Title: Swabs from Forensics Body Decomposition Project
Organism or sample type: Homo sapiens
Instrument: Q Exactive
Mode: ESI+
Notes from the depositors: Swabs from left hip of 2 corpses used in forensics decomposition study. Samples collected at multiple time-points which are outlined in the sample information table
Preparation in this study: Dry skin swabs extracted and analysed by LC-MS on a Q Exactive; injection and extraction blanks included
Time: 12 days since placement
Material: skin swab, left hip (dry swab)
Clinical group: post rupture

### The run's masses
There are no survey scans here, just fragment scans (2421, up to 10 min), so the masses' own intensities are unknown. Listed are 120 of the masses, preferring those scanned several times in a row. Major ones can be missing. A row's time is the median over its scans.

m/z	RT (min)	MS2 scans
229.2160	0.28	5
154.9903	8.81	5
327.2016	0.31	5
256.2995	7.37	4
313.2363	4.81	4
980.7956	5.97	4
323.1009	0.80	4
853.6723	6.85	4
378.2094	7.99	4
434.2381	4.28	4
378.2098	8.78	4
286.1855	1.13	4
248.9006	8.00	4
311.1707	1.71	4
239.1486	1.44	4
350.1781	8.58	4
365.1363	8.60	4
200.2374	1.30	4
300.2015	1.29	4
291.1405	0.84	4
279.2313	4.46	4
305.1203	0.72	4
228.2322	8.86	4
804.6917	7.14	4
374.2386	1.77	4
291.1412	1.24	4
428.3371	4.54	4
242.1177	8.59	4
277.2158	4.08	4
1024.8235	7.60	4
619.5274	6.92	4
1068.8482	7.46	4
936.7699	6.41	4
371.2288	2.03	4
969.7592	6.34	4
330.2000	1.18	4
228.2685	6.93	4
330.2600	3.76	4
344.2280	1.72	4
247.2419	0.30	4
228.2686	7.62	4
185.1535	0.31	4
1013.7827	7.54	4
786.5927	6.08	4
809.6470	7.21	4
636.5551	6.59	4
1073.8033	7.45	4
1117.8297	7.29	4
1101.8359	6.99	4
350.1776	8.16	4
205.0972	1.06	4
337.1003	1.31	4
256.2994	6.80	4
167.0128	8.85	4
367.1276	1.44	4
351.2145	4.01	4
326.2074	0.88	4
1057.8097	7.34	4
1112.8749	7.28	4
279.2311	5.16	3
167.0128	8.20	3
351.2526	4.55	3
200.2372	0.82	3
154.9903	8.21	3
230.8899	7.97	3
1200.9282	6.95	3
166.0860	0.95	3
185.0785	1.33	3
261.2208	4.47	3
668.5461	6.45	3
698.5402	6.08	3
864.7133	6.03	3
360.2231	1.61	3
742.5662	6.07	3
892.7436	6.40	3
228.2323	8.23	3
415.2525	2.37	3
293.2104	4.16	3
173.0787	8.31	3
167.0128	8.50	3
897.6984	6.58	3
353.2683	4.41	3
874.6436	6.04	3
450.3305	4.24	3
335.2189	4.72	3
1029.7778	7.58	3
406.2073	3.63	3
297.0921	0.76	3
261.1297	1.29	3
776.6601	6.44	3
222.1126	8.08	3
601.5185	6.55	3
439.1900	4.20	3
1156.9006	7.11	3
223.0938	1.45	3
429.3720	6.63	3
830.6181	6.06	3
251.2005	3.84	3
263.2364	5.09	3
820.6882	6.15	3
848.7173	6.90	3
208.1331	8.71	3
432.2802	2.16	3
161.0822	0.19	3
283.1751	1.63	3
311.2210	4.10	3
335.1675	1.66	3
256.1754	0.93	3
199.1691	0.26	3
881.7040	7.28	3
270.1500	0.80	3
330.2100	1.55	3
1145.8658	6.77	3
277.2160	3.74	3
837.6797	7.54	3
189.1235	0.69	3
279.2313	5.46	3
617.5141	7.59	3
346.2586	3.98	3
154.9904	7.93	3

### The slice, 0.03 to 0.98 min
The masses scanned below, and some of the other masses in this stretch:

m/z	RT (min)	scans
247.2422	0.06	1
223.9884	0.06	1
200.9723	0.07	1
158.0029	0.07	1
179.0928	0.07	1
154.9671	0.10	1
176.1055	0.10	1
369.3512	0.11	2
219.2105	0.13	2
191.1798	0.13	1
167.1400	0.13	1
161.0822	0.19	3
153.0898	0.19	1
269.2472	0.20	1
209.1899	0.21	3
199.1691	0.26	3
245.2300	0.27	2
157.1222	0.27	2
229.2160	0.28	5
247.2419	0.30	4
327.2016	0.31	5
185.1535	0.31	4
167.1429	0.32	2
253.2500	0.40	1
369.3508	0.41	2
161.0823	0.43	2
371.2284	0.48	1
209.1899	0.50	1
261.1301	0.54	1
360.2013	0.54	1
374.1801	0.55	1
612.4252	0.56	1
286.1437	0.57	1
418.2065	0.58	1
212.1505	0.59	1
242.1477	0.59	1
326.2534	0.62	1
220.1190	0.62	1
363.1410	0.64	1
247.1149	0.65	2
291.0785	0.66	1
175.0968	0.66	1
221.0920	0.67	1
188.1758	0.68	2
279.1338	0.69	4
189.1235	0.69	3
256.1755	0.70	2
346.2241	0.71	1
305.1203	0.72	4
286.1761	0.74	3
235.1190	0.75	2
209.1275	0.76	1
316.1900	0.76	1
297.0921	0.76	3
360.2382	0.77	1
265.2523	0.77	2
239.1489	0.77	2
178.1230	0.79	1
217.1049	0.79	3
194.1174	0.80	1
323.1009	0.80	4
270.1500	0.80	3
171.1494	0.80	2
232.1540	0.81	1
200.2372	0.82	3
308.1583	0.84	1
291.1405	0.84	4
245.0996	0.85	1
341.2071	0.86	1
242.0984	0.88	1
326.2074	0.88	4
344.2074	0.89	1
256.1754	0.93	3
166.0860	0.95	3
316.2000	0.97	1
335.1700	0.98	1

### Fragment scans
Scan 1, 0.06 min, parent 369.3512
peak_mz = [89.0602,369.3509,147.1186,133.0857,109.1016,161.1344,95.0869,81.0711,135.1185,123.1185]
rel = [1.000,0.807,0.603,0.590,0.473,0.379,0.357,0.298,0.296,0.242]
Small ions: 109.1016 C8H13+, 89.0602 C4H9O2+. No formula scored well. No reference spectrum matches.

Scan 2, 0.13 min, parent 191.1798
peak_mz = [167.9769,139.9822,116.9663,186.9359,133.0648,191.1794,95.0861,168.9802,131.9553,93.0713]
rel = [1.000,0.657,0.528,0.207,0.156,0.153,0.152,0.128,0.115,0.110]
Tentative composition C14H23+. This spectrum alone may not be enough to confirm it. Much of the strong signal is not assigned to this ion.

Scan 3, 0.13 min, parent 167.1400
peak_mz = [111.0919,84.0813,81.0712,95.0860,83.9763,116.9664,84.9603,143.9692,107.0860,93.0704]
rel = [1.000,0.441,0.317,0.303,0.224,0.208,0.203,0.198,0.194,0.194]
Small ions: 111.0919 C6H11N2+. No formula scored well. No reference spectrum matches.

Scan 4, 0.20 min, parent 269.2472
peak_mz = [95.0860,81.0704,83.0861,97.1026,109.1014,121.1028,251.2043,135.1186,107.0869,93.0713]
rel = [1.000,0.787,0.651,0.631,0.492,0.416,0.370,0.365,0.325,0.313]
Ranked ion formulas (unconfirmed): C17H33O2+ 0.75. If right, neutral C17H32O2, [M+H]+. If C17H33O2+: assigned ions: 109.1014 C8H13+, 95.0860 C7H11+, 83.0861 C6H11+, 81.0704 C6H9+. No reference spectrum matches.

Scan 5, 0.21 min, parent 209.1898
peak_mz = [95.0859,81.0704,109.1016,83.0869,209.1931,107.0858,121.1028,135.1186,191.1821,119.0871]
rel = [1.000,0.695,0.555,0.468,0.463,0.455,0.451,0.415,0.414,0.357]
Ranked ion formulas (unconfirmed): C14H25O+ 0.88. If C14H25O+: assigned product ions: 109.1016 C8H13+, 107.0858 C8H11+, 95.0859 C7H11+, 81.0704 C6H9+. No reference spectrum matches.

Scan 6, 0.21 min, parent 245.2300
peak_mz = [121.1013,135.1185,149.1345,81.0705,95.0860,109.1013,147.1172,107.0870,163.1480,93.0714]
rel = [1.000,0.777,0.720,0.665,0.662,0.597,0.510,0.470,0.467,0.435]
No formula scored well. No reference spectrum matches.

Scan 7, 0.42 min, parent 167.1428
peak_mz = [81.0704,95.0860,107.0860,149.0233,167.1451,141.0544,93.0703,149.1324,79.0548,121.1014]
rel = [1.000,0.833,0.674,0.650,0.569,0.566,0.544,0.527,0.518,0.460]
Mass differences fit H2O to 149.1324. Ranked ion formulas (unconfirmed): C11H19O+ 0.87. If C11H19O+: peaks explained: 149.1324 C11H17+, 107.0860 C8H11+, 95.0860 C7H11+, 93.0703 C7H9+, 81.0704 C6H9+, 79.0548 C6H7+. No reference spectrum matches.

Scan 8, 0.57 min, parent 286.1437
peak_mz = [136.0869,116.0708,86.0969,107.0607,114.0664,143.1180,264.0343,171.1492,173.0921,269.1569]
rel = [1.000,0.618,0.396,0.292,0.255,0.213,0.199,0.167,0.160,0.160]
Small ions: 136.0869 C7H10N3+, 116.0708 C5H10NO2+, 114.0664 C4H8N3O+, 107.0607 C6H7N2+, 86.0969 C5H12N+. No formula scored well. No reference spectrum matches.

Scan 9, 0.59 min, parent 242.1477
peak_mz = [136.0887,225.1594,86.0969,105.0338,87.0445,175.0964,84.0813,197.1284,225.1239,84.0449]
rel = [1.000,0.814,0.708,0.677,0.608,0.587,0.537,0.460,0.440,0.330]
Small ions: 87.0445 C4H7O2+, 86.0969 C5H12N+, 84.0813 C5H10N+. No formula scored well. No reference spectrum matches.

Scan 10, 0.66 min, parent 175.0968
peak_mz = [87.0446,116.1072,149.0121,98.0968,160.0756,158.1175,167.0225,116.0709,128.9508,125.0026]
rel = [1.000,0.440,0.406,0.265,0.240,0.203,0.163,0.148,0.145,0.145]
Small ions: 116.0709 C5H10NO2+, 98.0968 C6H12N+, 87.0446 C4H7O2+. No formula scored well. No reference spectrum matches.

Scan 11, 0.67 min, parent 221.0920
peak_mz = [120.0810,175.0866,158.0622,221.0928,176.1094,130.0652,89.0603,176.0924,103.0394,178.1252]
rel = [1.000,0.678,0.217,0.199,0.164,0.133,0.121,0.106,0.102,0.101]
C11H13N2O3+; most likely C11H12N2O3 as [M+H]+. No structure assigned. Class: Carboxylic acids and derivatives.
Assigned peaks:
  221.0928 = C11H13N2O3+ precursor
  175.0866 = C10H11N2O+ (CH2O2 lost)
  130.0652 = C9H8N+ (C2H5NO3 lost)
  120.0810 = C8H10N+
  103.0394 = C4H7O3+
Chance of each structure for C11H12N2O3 [M+H]+:
  N=CC(=O)NC(Cc1ccccc1)C(=O)O (in silico), p=20%
  Oxindolylalanine, NC(CC1C(=O)Nc2ccccc21)C(=O)O, p=3%
  none of these, p=77%

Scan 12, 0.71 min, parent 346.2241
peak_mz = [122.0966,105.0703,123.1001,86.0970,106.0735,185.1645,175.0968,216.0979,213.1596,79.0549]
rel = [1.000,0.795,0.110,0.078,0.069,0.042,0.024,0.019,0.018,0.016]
Small ions: 122.0966 C8H12N+, 105.0703 C8H9+, 86.0970 C5H12N+. No formula scored well. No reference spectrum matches.

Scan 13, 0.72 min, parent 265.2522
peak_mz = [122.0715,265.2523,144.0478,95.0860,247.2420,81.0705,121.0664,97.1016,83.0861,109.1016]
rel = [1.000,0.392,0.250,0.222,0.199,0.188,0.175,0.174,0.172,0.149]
The ion is C18H33O+.

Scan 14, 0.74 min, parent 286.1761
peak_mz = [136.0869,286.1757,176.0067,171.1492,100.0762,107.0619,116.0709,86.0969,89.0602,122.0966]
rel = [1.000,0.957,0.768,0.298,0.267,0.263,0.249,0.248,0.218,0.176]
Small ions: 136.0869 C7H10N3+, 122.0966 C8H12N+, 116.0709 C5H10NO2+, 100.0762 C5H10NO+, 89.0602 C4H9O2+, 86.0969 C5H12N+. No formula scored well. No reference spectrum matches.

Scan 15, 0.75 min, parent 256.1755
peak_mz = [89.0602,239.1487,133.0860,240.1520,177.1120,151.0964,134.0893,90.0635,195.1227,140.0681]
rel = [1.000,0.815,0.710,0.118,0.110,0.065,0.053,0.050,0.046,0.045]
pentaethylene glycol, OCCOCCOCCOCCOCCO; C10H22O6, [M+NH4]+. No standard was run.
Assigned peaks:
  239.1487 = C10H23O6+ (NH3 lost)
  195.1227 = C8H19O5+ (*OCCOCCOCCOCCO)
  177.1120 = C8H17O4+ (*CCOCCOCCOCCO)
  151.0964 = C6H15O4+ (*OCCOCCOCCO)
  89.0602 = C4H9O2+ (*CCOCCO)
Chance of each structure for C10H22O6 [M+NH4]+:
  pentaethylene glycol, OCCOCCOCCOCCOCCO, p=91%
  none of these, p=9%

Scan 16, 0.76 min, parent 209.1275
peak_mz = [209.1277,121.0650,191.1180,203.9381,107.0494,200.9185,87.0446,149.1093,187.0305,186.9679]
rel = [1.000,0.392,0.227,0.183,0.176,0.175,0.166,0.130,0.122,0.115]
Tentative composition C11H17N2O2+. This spectrum alone may not be enough to confirm it.

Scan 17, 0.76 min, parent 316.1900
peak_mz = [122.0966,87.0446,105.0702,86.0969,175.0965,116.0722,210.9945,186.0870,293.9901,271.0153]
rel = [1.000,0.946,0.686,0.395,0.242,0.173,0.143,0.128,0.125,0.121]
C19H26NO3+; most likely C19H25NO3 as [M+H]+. No structure assigned.
Assigned peaks:
  122.0966 = C8H12N+
  105.0702 = C8H9+
  87.0446 = C4H7O2+
  86.0969 = C5H12N+

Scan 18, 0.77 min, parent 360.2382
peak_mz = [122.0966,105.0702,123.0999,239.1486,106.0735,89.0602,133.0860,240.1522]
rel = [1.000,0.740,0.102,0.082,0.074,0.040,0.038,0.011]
Tentative composition C18H34NO6+.
Assigned peaks:
  239.1486 = C10H23O6+
  105.0702 = C8H9+
  89.0602 = C4H9O2+

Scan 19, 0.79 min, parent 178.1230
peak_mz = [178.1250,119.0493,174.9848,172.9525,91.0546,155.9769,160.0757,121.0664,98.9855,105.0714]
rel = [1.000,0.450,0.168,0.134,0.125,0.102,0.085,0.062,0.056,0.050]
Mass differences fit C3H9N to 119.0493. Small ions: 91.0546 C7H7+. No formula scored well. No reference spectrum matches.

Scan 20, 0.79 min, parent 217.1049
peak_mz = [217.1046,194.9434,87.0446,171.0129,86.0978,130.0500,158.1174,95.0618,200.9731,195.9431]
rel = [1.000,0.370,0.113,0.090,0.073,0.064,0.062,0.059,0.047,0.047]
Likely inorganic or metal-containing ion. This scan alone may not settle the call.

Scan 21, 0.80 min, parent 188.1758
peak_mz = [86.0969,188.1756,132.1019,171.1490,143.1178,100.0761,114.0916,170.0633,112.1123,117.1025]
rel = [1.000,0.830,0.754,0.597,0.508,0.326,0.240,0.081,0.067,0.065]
C9H22N3O+; most likely C9H21N3O as [M+H]+. No structure assigned.
Assigned peaks:
  188.1756 = C9H22N3O+ precursor
  171.1490 = C9H19N2O+ (NH3 lost)
  143.1178 = C7H15N2O+ (C2H7N lost)
  117.1025 = C5H13N2O+ (C4H9N lost)
  114.0916 = C6H12NO+ (C3H10N2 lost)
  112.1123 = C7H14N+ (C2H8N2O lost)
  100.0761 = C5H10NO+ (C4H12N2 lost)
  86.0969 = C5H12N+
Chance of each structure for C9H21N3O [M+H]+:
  N1-Acetylspermidine, CC(=O)NCCCNCCCCN, p=8%
  N8-Acetylspermidine, CC(=O)NCCCCNCCCN, p=3%
  none of these, p=89%

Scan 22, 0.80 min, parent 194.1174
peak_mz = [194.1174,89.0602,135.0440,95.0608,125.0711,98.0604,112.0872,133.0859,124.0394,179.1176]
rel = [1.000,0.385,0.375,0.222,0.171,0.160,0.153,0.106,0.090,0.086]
C11H16NO2+; most likely C11H15NO2 as [M+H]+. No structure assigned.
Assigned peaks:
  194.1174 = C11H16NO2+ precursor
  135.0440 = C8H7O2+ (C3H9N lost)
  124.0394 = C6H6NO2+ (C5H10 lost)
  98.0604 = C5H8NO+ (C6H8O lost)

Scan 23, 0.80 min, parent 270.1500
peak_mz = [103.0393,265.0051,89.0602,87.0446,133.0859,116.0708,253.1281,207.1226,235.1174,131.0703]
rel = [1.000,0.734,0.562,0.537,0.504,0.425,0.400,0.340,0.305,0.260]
Tentative composition C17H20NO2+. This spectrum alone may not be enough to confirm it. Much of the strong signal is not assigned to this ion.

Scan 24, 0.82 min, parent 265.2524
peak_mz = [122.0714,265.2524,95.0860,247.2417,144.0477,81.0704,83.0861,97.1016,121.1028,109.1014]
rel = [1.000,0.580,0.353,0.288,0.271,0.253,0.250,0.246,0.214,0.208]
The ion is C18H33O+.

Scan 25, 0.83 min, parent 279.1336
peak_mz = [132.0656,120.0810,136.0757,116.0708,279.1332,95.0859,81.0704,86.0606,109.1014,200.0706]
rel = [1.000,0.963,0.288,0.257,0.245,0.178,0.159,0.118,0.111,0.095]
Tentatively NC(Cc1ccccc1)C(=O)N1CC(O)CC1C(=O)O or a related isomer (C14H18N2O4, [M+H]+). Class: Carboxylic acids and derivatives.
Assigned peaks:
  279.1332 = C14H19N2O4+ precursor
  200.0706 = C12H10NO2+
  136.0757 = C8H10NO+
  132.0656 = C5H10NO3+
  120.0810 = C8H10N+
  116.0708 = C5H10NO2+
  109.1014 = C8H13+
  95.0859 = C7H11+
  86.0606 = C4H8NO+
  81.0704 = C6H9+

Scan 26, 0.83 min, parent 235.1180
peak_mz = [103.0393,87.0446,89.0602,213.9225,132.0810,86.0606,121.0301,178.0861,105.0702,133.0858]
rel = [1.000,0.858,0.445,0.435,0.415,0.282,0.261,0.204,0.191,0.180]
C10H19O6+; most likely C10H18O6 as [M+H]+. No structure assigned. This scan alone may not settle the call.
Assigned peaks:
  105.0702 = C8H9+
  103.0393 = C4H7O3+
  89.0602 = C4H9O2+
  87.0446 = C4H7O2+

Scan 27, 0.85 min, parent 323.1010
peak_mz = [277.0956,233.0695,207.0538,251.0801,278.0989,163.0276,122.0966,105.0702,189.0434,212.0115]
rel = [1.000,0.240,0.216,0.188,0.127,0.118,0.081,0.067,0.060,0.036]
Likely metal adduct ion.

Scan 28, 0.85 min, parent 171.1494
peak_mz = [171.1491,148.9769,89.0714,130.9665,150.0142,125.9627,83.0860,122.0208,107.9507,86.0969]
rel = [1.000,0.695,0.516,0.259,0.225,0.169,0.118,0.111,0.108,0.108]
Tentative composition C9H19N2O+.

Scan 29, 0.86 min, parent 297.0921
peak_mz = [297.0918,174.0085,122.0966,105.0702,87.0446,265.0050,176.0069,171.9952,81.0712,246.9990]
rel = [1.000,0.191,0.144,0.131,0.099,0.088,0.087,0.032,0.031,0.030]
Small ions: 122.0966 C8H12N+, 105.0702 C8H9+, 87.0446 C4H7O2+. No formula scored well. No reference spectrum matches.

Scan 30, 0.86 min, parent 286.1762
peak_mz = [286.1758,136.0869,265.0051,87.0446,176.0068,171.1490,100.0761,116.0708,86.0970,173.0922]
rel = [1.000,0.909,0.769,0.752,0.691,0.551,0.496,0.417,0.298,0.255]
Small ions: 173.0922 C7H13N2O3+, 136.0869 C7H10N3+, 116.0708 C5H10NO2+, 100.0761 C5H10NO+, 87.0446 C4H7O2+, 86.0970 C5H12N+. No formula scored well. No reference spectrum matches.

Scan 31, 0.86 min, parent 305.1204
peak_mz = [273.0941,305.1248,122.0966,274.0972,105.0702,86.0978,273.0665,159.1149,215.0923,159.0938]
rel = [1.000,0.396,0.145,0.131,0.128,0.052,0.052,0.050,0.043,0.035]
C11H22NaO8+; most likely C11H22O8 as [M+Na]+. No structure assigned. This scan alone may not settle the call.
Assigned peaks:
  305.1248 = C11H22NaO8+ precursor
  273.0941 = C10H18NaO7+ (CH4O lost)
  215.0923 = C10H15O5+
  105.0702 = C8H9+

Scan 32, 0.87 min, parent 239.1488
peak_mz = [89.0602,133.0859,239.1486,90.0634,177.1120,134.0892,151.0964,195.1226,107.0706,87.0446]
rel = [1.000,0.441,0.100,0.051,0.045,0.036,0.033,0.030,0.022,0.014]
Comes out with scan 15, and together they fit one molecule, C10H22O6, as [M+NH4]+ there and [M+H]+ here. So this ion is probably C10H23O6+.
Assigned peaks:
  239.1486 = C10H23O6+ precursor
  177.1120 = C8H17O4+ (C2H6O2 lost)
  89.0602 = C4H9O2+

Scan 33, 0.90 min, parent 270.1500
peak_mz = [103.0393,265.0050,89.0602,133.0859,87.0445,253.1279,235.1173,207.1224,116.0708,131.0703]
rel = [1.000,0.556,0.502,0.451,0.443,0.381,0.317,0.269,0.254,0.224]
Tentative composition C17H20NO2+. This spectrum alone may not be enough to confirm it. Much of the strong signal is not assigned to this ion.

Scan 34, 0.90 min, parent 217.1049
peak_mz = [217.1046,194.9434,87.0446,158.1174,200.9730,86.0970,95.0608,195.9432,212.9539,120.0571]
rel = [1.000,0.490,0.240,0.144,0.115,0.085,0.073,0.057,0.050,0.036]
Likely inorganic or metal-containing ion. This scan alone may not settle the call.

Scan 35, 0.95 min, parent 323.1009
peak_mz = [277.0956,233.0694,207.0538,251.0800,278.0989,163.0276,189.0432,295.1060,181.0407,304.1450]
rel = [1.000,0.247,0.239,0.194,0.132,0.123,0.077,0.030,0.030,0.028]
Likely metal adduct ion.

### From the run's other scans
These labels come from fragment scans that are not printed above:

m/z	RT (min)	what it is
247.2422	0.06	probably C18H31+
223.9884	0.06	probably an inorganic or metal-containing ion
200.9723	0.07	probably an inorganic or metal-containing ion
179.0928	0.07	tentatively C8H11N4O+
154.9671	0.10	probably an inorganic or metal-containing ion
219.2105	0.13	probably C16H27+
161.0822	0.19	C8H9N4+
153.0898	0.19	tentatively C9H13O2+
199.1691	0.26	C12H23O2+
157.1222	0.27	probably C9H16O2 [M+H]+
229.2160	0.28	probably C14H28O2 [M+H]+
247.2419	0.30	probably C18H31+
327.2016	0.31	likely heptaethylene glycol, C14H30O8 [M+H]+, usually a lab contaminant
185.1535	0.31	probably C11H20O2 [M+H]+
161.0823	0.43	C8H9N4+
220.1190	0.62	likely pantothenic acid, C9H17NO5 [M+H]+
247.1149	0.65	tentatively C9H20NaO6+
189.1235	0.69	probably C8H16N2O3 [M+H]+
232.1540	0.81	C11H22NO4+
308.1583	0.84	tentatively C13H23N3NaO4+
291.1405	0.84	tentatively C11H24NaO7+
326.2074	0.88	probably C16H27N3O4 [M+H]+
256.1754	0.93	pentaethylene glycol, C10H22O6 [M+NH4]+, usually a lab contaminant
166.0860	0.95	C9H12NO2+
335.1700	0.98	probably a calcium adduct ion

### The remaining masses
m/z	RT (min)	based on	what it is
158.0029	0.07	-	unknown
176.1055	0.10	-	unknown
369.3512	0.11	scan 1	unknown
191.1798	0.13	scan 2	tentatively C14H23+ (the spectrum may be mixed)
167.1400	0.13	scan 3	unknown
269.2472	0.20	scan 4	unknown
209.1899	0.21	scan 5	unknown
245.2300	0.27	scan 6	unknown
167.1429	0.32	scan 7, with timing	probably [M+H-H2O]+ of the molecule that gives 185.1535 (C11H20O2)
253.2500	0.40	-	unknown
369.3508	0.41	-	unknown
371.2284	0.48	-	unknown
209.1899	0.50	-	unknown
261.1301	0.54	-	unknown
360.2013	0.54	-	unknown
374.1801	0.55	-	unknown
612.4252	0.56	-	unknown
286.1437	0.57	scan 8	unknown
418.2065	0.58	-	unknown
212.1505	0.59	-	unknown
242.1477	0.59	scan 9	unknown
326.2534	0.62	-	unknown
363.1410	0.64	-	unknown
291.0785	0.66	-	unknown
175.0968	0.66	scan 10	unknown
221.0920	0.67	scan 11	probably C11H12N2O3 [M+H]+
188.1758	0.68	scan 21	probably C9H21N3O [M+H]+
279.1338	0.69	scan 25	tentatively NC(Cc1ccccc1)C(=O)N1CC(O)CC1C(=O)O or an isomer, C14H18N2O4 [M+H]+
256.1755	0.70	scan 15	pentaethylene glycol, C10H22O6 [M+NH4]+, usually a lab contaminant
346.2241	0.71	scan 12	unknown
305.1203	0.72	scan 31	probably C11H22O8 [M+Na]+
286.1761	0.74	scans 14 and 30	unknown
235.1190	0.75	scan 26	probably C10H18O6 [M+H]+
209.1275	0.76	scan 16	tentatively C11H17N2O2+
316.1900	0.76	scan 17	probably C19H25NO3 [M+H]+
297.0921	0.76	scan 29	unknown
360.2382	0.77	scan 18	tentatively C18H34NO6+
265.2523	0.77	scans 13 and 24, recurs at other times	probably C18H33O+ (perhaps background, or a peak's tail)
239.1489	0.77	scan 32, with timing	probably [M+H]+ of the molecule that gives 256.1755 (pentaethylene glycol), usually a lab contaminant
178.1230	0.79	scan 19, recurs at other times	unknown (perhaps background, or a peak's tail)
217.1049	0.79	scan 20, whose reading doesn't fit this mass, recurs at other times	unknown (perhaps background, or a peak's tail)
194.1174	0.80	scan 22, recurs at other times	probably C11H15NO2 [M+H]+ (perhaps background, or a peak's tail)
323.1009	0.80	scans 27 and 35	probably a metal adduct ion
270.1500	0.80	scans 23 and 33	tentatively C17H20NO2+ (the spectrum may be mixed)
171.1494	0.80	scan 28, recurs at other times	tentatively C9H19N2O+ (perhaps background, or a peak's tail)
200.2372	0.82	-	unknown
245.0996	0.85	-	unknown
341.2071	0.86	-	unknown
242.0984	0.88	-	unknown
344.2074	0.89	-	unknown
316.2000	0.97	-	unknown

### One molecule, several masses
- At 0.31 min, 2 masses probably come from one molecule, C11H20O2: 185.1535 [M+H]+ and 167.1429 [M+H-H2O]+.
- At 0.70 min, 2 masses probably come from one molecule, pentaethylene glycol (C10H22O6), usually a lab contaminant: 256.1755 [M+NH4]+ and 239.1489 [M+H]+.